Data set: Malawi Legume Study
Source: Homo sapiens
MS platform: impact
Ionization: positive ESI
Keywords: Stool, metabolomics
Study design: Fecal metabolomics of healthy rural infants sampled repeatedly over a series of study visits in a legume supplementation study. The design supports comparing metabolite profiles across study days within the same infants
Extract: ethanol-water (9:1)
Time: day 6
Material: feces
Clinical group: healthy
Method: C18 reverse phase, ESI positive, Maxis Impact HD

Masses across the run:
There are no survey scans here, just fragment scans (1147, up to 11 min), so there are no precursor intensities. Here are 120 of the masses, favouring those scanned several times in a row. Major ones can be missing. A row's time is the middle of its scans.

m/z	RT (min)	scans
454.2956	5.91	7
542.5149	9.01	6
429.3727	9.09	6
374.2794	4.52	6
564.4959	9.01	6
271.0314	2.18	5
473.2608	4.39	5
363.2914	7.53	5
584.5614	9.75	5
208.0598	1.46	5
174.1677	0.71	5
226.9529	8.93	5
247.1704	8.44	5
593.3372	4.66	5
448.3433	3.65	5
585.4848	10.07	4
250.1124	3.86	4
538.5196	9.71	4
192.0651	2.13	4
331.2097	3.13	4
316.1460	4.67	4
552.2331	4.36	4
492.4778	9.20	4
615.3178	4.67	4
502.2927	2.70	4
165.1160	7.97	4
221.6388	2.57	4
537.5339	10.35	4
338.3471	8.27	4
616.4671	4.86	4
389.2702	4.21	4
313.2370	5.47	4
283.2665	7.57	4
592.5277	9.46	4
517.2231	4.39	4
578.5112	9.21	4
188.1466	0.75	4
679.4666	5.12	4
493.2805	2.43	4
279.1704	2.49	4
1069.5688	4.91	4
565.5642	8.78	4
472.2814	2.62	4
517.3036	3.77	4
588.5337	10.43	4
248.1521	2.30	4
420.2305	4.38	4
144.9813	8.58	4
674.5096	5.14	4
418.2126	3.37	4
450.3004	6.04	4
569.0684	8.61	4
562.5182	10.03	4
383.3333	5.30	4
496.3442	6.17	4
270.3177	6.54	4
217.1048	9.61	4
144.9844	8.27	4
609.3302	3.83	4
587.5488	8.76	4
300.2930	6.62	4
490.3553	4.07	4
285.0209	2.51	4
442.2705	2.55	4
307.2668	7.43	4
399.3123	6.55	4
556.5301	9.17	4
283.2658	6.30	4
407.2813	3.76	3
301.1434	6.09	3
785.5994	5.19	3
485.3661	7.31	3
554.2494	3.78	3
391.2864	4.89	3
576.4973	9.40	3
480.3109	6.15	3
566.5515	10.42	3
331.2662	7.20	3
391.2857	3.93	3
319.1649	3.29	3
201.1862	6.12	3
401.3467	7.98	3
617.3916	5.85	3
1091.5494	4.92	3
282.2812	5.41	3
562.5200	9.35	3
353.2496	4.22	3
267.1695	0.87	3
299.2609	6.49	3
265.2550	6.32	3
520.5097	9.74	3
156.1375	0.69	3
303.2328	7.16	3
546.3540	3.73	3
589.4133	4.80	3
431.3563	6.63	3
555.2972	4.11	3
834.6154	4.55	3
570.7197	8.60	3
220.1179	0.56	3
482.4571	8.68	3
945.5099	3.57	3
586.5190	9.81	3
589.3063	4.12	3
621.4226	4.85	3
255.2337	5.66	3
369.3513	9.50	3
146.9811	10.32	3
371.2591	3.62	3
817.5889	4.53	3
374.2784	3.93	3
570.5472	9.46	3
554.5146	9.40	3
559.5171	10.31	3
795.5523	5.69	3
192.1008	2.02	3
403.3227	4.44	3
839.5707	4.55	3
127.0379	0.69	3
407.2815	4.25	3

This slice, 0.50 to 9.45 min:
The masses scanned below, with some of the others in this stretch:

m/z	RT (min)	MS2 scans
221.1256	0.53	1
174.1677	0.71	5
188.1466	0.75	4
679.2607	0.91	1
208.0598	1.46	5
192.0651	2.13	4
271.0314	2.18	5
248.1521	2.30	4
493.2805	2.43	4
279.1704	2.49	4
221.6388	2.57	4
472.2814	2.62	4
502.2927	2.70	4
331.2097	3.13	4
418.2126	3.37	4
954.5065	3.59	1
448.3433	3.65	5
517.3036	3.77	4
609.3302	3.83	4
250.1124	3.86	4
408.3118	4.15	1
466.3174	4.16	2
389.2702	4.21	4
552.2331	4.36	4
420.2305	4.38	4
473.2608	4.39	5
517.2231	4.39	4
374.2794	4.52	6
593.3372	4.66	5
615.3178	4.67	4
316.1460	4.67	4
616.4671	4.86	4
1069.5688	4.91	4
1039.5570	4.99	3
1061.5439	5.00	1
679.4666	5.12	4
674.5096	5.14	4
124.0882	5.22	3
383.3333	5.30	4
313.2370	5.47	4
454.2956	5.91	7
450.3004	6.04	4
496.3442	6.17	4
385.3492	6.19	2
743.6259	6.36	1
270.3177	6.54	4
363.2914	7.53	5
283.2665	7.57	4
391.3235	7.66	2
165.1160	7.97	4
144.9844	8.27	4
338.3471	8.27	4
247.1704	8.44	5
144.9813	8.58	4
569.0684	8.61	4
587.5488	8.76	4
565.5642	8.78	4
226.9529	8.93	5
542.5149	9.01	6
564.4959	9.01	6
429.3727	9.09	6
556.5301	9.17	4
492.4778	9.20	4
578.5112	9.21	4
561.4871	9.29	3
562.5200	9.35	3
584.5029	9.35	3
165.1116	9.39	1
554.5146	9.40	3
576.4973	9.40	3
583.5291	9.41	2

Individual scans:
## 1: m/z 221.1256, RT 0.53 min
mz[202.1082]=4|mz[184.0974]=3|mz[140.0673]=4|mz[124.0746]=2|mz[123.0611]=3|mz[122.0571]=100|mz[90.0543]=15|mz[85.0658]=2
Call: The ion is C10H18N2NaO2+.
Annotated peaks: 140.0673: C5H11NNaO2+ (loss of C5H7N); 122.0571: C5H9NNaO+ (loss of C5H9NO); 90.0543: C3H8NO2+

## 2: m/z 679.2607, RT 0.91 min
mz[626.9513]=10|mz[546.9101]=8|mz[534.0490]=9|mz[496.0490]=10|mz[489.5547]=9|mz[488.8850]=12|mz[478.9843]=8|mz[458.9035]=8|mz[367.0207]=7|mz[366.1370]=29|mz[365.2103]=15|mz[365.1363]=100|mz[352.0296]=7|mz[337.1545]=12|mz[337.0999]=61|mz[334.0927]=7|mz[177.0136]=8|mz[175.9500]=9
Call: [2M+H]+ of C15H21N3O4S; best candidate, uncertain: CC1(C)SC(CNC(=O)C(N)c2ccc(O)cc2)NC1C(=O)O. This ion alone may not settle the call.

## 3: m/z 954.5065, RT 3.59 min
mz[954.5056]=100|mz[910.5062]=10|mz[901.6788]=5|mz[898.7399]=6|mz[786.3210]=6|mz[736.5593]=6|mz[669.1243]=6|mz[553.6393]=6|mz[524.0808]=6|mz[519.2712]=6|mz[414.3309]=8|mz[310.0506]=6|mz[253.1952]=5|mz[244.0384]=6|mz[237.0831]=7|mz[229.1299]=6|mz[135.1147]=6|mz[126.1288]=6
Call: Likely formula C48H75NO18 ([M+H]+, ion C48H76NO18+). Likely class: Steroids and steroid derivatives. A better scan would help confirm this.
Annotated peaks: 954.5056: C48H76NO18+ (precursor); 910.5062: C47H76NO16+ (loss of CO2); 786.3210: C36H52NO18+; 253.1952: C19H25+; 126.1288: C8H16N+

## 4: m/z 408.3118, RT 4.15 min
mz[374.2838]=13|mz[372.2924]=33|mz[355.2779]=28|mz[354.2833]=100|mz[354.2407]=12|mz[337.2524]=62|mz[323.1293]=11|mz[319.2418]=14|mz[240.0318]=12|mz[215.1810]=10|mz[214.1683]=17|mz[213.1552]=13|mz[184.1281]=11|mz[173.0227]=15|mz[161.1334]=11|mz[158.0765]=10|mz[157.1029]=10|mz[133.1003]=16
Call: The ion is C24H42NO4+.
Candidates for C24H41NO4 [M+H]+, with the chance of each: CC(CCC(N)=O)C1CCC2C3C(O)CC4CC(O)CCC4(C)C3CC(O)C12C: 0.23; CC(CCC(N)=O)C1CCC2C3C(O)C(O)C4CC(O)CCC4(C)C3CCC12C (in silico): 0.09; CC(CCC(=O)O)C1CCC2C3C(O)CC4CC(N)CCC4(C)C3CC(O)C12C: 0.04; not listed: 0.64
Annotated peaks: 372.2924: C24H38NO2+ (loss of 2 H2O); 354.2833: C24H36NO+ (loss of 3 H2O); 337.2524: C24H33O+; 319.2418: C24H31+; 215.1810: C16H23+; 161.1334: C12H17+; 157.1029: C12H13+; 133.1003: C10H13+

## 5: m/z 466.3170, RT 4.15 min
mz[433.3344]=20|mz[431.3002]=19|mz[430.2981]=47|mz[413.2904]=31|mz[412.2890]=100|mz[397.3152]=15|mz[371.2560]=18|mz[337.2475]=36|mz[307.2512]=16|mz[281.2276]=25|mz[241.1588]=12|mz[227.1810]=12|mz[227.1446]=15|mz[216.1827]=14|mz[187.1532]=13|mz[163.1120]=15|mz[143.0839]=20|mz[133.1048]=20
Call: The ion is C26H44NO6+. Likely class: Steroids and steroid derivatives.
Annotated peaks: 430.2981: C26H40NO4+ (loss of 2 H2O); 412.2890: C26H38NO3+ (loss of 3 H2O); 371.2560: C24H35O3+; 241.1588: C17H21O+; 227.1810: C17H23+; 227.1446: C16H19O+; 163.1120: C11H15O+; 143.0839: C11H11+

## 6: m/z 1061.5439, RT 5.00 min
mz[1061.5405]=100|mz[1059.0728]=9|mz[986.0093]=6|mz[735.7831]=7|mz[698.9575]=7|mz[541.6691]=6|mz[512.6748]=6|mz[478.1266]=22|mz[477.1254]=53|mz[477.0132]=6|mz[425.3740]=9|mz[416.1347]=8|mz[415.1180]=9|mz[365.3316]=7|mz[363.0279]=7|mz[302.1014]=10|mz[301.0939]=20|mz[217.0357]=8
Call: Ion formula probably C53H82NaO20+. A better scan would help confirm this.
Candidates for C53H82O20 [M+Na]+, with the chance of each: 3-Rha(1-2)Ara(1-2)GluA-22-DDMP Soyasaponenol B (NMR), CC1=C(O)C(=O)CC(OC2CC(C)(C)CC3C4=CCC5C6(C)CCC(OC7OC(C(=O)O)C(O)C(O)C7OC7OCC(O)C(O)C7OC7OC(C)C(O)C(O)C7O)C(C)(CO)C6CCC5(C)C4(C)CCC23C)O1: 0.16; not listed: 0.84
Annotated peaks: 1061.5405: C53H82NaO20+ (precursor); 301.0939: C13H17O8+; 217.0357: C8H9O7+

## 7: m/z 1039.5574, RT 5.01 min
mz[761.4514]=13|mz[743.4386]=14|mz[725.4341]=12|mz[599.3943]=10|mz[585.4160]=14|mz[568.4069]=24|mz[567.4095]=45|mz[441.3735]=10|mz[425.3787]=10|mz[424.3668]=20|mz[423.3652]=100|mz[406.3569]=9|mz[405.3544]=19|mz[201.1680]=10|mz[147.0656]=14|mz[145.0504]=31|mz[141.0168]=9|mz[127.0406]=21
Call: [M+H]+ of C53H82O20; probably 3-Rha(1-2)Ara(1-2)GluA-22-DDMP Soyasaponenol B (NMR), CC1=C(O)C(=O)CC(OC2CC(C)(C)CC3C4=CCC5C6(C)CCC(OC7OC(C(=O)O)C(O)C(O)C7OC7OCC(O)C(O)C7OC7OC(C)C(O)C(O)C7O)C(C)(CO)C6CCC5(C)C4(C)CCC23C)O1 or a near isomer. Likely class: Organooxygen compounds.
Annotated peaks: 441.3735: C30H49O2+; 425.3787: C30H49O+; 423.3652: C30H47O+; 147.0656: C6H11O4+; 145.0504: C6H9O4+; 141.0168: C6H5O4+; 127.0406: C6H7O3+

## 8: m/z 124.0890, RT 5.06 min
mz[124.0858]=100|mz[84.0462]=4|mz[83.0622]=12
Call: Ion formula probably C6H10N3+. A better scan would help confirm this.
Annotated peaks: 124.0858: C6H10N3+ (precursor); 83.0622: C4H7N2+ (loss of C2H3N)

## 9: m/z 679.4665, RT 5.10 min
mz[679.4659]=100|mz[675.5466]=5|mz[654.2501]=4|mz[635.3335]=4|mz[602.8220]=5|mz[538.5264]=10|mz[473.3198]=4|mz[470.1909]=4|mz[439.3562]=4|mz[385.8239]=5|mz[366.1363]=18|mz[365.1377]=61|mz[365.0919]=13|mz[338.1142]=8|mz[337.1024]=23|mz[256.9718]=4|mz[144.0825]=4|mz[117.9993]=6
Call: Ion formula probably C33H68NaO12+. This ion alone may not settle the call.

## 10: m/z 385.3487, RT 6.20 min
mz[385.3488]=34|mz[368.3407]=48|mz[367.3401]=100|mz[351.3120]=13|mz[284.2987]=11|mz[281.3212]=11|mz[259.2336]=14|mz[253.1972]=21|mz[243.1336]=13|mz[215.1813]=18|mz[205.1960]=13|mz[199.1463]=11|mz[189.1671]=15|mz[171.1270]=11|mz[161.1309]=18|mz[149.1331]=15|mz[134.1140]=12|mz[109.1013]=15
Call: The ion is C27H45O+. Likely class: Steroids and steroid derivatives.
Annotated peaks: 385.3488: C27H45O+ (precursor); 367.3401: C27H43+ (loss of H2O); 281.3212: C20H41+; 215.1813: C16H23+; 205.1960: C15H25+; 199.1463: C15H19+; 161.1309: C12H17+; 149.1331: C11H17+; 109.1013: C8H13+

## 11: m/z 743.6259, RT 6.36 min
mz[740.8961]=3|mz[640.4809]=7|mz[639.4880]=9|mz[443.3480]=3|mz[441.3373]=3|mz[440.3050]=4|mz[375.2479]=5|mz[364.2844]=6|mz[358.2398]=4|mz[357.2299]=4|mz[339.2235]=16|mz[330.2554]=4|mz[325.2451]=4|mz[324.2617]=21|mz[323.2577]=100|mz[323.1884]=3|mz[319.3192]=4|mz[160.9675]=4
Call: Ion formula probably C45H84NaO6+. This ion alone may not settle the call.
Annotated peaks: 375.2479: C21H36NaO4+

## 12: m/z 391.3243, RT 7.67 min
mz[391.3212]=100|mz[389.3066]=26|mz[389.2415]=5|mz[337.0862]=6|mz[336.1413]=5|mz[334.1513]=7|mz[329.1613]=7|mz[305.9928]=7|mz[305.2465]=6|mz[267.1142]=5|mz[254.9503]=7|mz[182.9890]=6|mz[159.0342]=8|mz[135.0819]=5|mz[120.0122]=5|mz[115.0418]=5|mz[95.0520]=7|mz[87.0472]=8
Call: Formula: undetermined. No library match.

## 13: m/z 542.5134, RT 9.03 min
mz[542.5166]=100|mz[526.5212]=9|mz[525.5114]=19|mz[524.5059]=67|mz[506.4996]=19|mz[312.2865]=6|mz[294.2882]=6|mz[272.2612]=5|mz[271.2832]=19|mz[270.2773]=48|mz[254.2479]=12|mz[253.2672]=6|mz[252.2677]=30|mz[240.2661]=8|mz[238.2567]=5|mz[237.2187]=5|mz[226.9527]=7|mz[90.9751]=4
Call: Likely formula C33H67NO4 ([M+H]+, ion C33H68NO4+).
Annotated peaks: 542.5166: C33H68NO4+ (precursor); 524.5059: C33H66NO3+ (loss of H2O); 312.2865: C19H38NO2+; 272.2612: C16H34NO2+; 270.2773: C17H36NO+; 254.2479: C16H32NO+; 252.2677: C17H34N+; 240.2661: C16H34N+; 237.2187: C16H29O+

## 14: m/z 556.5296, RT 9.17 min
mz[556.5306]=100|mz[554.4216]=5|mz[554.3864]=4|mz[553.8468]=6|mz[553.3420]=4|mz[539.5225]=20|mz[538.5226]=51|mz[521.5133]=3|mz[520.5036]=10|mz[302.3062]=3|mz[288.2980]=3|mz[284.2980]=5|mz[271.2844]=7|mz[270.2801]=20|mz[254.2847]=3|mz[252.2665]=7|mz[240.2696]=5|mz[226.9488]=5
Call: Likely formula C34H69NO4 ([M+H]+, ion C34H70NO4+).
Annotated peaks: 556.5306: C34H70NO4+ (precursor); 538.5226: C34H68NO3+ (loss of H2O); 520.5036: C34H66NO2+ (loss of 2 H2O); 302.3062: C18H40NO2+; 284.2980: C18H38NO+; 270.2801: C17H36NO+; 254.2847: C17H36N+; 252.2665: C17H34N+; 240.2696: C16H34N+

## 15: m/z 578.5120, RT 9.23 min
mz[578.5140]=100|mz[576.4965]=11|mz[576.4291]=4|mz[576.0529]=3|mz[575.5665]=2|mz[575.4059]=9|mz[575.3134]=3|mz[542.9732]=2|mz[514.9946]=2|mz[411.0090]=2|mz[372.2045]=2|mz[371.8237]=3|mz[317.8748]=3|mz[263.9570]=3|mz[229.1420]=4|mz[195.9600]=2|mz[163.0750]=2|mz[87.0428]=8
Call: Elutes with scan 14, and the two masses fit one molecule, C34H69NO4, as [M+H]+ there and [M+Na]+ here. So this ion is probably C34H69NNaO4+.

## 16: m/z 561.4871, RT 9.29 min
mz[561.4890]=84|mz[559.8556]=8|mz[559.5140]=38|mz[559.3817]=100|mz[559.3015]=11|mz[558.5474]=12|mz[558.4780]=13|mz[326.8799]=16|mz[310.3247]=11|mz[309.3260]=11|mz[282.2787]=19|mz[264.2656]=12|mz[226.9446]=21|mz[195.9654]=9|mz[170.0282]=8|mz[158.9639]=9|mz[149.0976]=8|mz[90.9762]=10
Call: Ion formula probably C34H66NaO4+. This ion alone may not settle the call. Some main peaks are unassigned, so the spectrum may be mixed.

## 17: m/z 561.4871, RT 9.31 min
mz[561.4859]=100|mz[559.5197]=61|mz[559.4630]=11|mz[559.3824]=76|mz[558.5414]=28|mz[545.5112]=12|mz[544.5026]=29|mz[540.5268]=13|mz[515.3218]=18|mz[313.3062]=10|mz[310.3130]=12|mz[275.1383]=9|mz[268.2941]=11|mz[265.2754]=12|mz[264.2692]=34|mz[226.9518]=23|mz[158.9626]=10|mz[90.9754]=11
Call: The ion is C34H66NaO4+. This ion alone may not settle the call. Some main peaks are unassigned, so the spectrum may be mixed.

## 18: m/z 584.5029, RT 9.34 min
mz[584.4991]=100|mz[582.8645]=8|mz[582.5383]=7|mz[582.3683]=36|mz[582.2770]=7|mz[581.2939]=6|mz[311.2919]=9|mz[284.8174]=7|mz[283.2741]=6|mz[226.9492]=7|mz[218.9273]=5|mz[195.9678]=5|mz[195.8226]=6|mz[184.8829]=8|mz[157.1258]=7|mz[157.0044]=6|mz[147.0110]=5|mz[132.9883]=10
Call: The ion is C36H67NNaO3+. This ion alone may not settle the call.

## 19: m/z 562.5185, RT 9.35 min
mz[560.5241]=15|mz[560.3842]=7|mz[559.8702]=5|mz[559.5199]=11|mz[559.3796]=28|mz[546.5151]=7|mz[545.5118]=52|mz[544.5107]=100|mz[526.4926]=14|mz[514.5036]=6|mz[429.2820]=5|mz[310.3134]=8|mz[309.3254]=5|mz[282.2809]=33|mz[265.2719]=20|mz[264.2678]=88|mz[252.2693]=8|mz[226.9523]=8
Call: Likely formula C36H67NO3 ([M+H]+, ion C36H68NO3+).
Annotated peaks: 544.5107: C36H66NO2+ (loss of H2O); 526.4926: C36H64NO+ (loss of 2 H2O); 514.5036: C35H64NO+ (loss of CH4O2); 310.3134: C20H40NO+; 282.2809: C18H36NO+; 264.2678: C18H34N+; 252.2693: C17H34N+

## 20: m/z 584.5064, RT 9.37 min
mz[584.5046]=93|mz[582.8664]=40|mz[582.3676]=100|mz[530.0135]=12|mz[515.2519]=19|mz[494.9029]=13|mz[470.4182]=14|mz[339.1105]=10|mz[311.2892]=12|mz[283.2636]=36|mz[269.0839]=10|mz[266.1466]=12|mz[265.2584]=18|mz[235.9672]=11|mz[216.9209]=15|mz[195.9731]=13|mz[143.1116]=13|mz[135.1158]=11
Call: Comes out with scan 19, and the two masses fit one molecule, C36H67NO3, as [M+H]+ there and [M+Na]+ here. So this ion is probably C36H67NNaO3+.

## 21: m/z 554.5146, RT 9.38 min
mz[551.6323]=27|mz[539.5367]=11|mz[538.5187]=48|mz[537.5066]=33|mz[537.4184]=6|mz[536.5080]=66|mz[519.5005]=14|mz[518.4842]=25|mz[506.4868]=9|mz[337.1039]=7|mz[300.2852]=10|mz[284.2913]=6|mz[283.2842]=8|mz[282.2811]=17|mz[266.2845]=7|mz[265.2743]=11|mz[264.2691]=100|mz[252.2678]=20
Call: Likely the lipid Cer 34:1;O3 (C34H67NO4, [M+H]+).
Annotated peaks: 536.5080: C34H66NO3+ (loss of H2O); 282.2811: C18H36NO+; 266.2845: C18H36N+; 264.2691: C18H34N+; 252.2678: C17H34N+

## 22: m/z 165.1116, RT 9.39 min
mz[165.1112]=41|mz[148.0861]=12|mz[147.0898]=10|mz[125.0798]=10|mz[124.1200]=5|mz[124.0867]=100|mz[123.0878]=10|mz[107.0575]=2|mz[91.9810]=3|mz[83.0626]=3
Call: Ion formula probably C6H14N4Na+. This spectrum alone may not be enough to confirm it.
Annotated peaks: 165.1112: C6H14N4Na+ (precursor); 148.0861: C6H11N3Na+ (loss of NH3); 124.0867: C6H10N3+; 123.0878: C5H12N2Na+ (loss of CH2N2)

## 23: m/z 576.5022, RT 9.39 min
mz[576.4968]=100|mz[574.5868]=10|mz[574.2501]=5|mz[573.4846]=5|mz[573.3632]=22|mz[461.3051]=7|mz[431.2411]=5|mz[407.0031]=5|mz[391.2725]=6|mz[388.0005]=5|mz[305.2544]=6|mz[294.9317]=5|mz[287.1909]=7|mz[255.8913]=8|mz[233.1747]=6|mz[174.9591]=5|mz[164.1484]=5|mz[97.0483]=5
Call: Comes out with scan 21, and the two masses fit one molecule, C34H67NO4, as [M+H]+ there and [M+Na]+ here. The ion is then C34H67NNaO4+.

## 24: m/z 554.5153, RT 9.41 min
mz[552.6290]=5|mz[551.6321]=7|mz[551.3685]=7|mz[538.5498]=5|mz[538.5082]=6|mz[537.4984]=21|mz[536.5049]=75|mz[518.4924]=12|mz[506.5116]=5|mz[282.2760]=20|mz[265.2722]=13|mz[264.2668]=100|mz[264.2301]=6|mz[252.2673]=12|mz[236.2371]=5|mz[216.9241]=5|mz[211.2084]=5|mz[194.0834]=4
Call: Likely formula C34H67NO4 ([M+H]+, ion C34H68NO4+).
Annotated peaks: 536.5049: C34H66NO3+ (loss of H2O); 518.4924: C34H64NO2+ (loss of 2 H2O); 282.2760: C18H36NO+; 264.2668: C18H34N+; 264.2301: C17H30NO+; 252.2673: C17H34N+; 236.2371: C16H30N+

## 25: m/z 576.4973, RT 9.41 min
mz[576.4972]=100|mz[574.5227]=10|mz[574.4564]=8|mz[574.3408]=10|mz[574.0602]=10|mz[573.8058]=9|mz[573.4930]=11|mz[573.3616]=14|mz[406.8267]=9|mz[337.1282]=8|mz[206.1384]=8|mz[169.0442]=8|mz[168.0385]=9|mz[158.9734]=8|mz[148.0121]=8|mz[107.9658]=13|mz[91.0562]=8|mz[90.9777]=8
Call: Elutes with scan 21, and together they fit one molecule, C34H67NO4, as [M+H]+ there and [M+Na]+ here. The ion is then C34H67NNaO4+.

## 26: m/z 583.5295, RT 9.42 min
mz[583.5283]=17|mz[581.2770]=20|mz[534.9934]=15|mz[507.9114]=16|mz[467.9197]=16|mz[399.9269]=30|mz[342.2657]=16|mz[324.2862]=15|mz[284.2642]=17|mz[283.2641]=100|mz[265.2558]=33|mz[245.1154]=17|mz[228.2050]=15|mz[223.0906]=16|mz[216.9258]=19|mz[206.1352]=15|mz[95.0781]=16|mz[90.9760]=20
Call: Ion formula probably C36H71O5+. A better scan would help confirm this.

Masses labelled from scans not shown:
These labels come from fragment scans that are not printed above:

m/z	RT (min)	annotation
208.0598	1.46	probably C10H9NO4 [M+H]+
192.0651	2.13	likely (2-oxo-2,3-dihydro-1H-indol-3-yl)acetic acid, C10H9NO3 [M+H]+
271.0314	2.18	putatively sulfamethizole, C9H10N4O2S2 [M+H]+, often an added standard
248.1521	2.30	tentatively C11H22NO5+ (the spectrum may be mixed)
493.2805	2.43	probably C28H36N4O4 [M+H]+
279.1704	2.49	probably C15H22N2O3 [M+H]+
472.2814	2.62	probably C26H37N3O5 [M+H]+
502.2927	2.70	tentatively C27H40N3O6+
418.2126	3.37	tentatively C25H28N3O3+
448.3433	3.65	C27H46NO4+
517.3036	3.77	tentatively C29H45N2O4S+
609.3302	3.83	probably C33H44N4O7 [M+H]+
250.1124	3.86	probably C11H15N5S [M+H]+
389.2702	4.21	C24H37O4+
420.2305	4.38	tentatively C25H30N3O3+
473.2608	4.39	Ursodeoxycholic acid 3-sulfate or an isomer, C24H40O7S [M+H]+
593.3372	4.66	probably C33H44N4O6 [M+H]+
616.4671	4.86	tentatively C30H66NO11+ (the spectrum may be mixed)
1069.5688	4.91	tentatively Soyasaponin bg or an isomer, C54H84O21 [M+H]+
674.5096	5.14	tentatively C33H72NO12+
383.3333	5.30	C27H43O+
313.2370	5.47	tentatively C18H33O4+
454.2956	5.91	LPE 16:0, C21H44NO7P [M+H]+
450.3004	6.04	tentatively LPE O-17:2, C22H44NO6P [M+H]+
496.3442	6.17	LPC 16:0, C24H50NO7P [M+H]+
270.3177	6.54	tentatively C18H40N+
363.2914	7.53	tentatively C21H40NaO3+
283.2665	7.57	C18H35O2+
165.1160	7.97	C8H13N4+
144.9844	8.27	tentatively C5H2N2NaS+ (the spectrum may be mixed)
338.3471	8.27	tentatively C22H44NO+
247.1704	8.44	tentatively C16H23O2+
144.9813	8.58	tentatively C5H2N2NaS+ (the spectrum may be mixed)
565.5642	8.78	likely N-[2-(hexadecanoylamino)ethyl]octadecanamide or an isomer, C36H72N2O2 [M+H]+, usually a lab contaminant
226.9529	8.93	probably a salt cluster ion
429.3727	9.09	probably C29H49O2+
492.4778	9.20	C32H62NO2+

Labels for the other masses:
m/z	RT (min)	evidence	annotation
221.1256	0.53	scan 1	C10H18N2NaO2+
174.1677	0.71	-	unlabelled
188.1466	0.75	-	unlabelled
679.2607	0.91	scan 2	tentatively CC1(C)SC(CNC(=O)C(N)c2ccc(O)cc2)NC1C(=O)O, C15H21N3O4S [2M+H]+
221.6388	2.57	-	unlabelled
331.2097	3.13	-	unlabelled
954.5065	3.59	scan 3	probably C48H75NO18 [M+H]+
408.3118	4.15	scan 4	C24H42NO4+
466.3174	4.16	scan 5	C26H44NO6+
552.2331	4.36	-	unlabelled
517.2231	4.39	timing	probably [M+2Na-H]+ of the molecule that gives 473.2608 (Ursodeoxycholic acid 3-sulfate or an isomer)
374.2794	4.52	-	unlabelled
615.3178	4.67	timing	probably [M+Na]+ of the molecule that gives 593.3372 (C33H44N4O6)
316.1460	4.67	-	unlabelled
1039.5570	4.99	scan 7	likely 3-Rha(1-2)Ara(1-2)GluA-22-DDMP Soyasaponenol B (NMR) or an isomer, C53H82O20 [M+H]+
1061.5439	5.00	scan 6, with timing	probably [M+Na]+ of the molecule that gives 1039.5570 (C53H82O20)
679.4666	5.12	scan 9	tentatively C33H68NaO12+
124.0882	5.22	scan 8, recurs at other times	tentatively C6H10N3+ (perhaps background, or a peak's tail)
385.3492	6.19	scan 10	C27H45O+
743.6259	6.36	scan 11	tentatively C45H84NaO6+
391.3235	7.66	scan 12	unlabelled
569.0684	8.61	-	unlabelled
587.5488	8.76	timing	probably [M+Na]+ of the molecule that gives 565.5642 (likely N-[2-(hexadecanoylamino)ethyl]octadecanamide or an isomer), usually a lab contaminant
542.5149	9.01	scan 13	probably C33H67NO4 [M+H]+
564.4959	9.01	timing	probably [M+Na]+ of the molecule that gives 542.5149 (C33H67NO4)
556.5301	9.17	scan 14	probably C34H69NO4 [M+H]+
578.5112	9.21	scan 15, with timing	probably [M+Na]+ of the molecule that gives 556.5301 (C34H69NO4)
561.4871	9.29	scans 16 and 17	tentatively C34H66NaO4+ (the spectrum may be mixed)
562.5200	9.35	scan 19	probably C36H67NO3 [M+H]+
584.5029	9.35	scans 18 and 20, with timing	probably [M+Na]+ of the molecule that gives 562.5200 (C36H67NO3)
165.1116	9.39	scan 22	tentatively C6H14N4Na+
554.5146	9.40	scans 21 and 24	likely Cer 34:1;O3, C34H67NO4 [M+H]+
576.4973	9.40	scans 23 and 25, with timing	probably [M+Na]+ of the molecule that gives 554.5146 (likely Cer 34:1;O3)
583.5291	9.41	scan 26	tentatively C36H71O5+

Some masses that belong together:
- At 4.39 min, 2 masses probably come from one molecule, Ursodeoxycholic acid 3-sulfate or an isomer (C24H40O7S): 473.2608 [M+H]+ and 517.2231 [M+2Na-H]+.
- At 4.66 min, 2 masses probably come from one molecule, C33H44N4O6: 593.3372 [M+H]+ and 615.3178 [M+Na]+.
- At 4.99 min, 2 masses probably come from one molecule, likely 3-Rha(1-2)Ara(1-2)GluA-22-DDMP Soyasaponenol B (NMR) or an isomer (C53H82O20): 1039.5570 [M+H]+ and 1061.5439 [M+Na]+.
- At 8.78 min, 2 masses probably come from one molecule, likely N-[2-(hexadecanoylamino)ethyl]octadecanamide or an isomer (C36H72N2O2), usually a lab contaminant: 565.5642 [M+H]+ and 587.5488 [M+Na]+.
- At 9.01 min, 2 masses probably come from one molecule, C33H67NO4: 542.5149 [M+H]+ and 564.4959 [M+Na]+.
- At 9.17 min, 2 masses probably come from one molecule, C34H69NO4: 556.5301 [M+H]+ and 578.5112 [M+Na]+.
- At 9.35 min, 2 masses probably come from one molecule, C36H67NO3: 562.5200 [M+H]+ and 584.5029 [M+Na]+.
- At 9.40 min, 2 masses probably come from one molecule, likely Cer 34:1;O3 (C34H67NO4): 554.5146 [M+H]+ and 576.4973 [M+Na]+.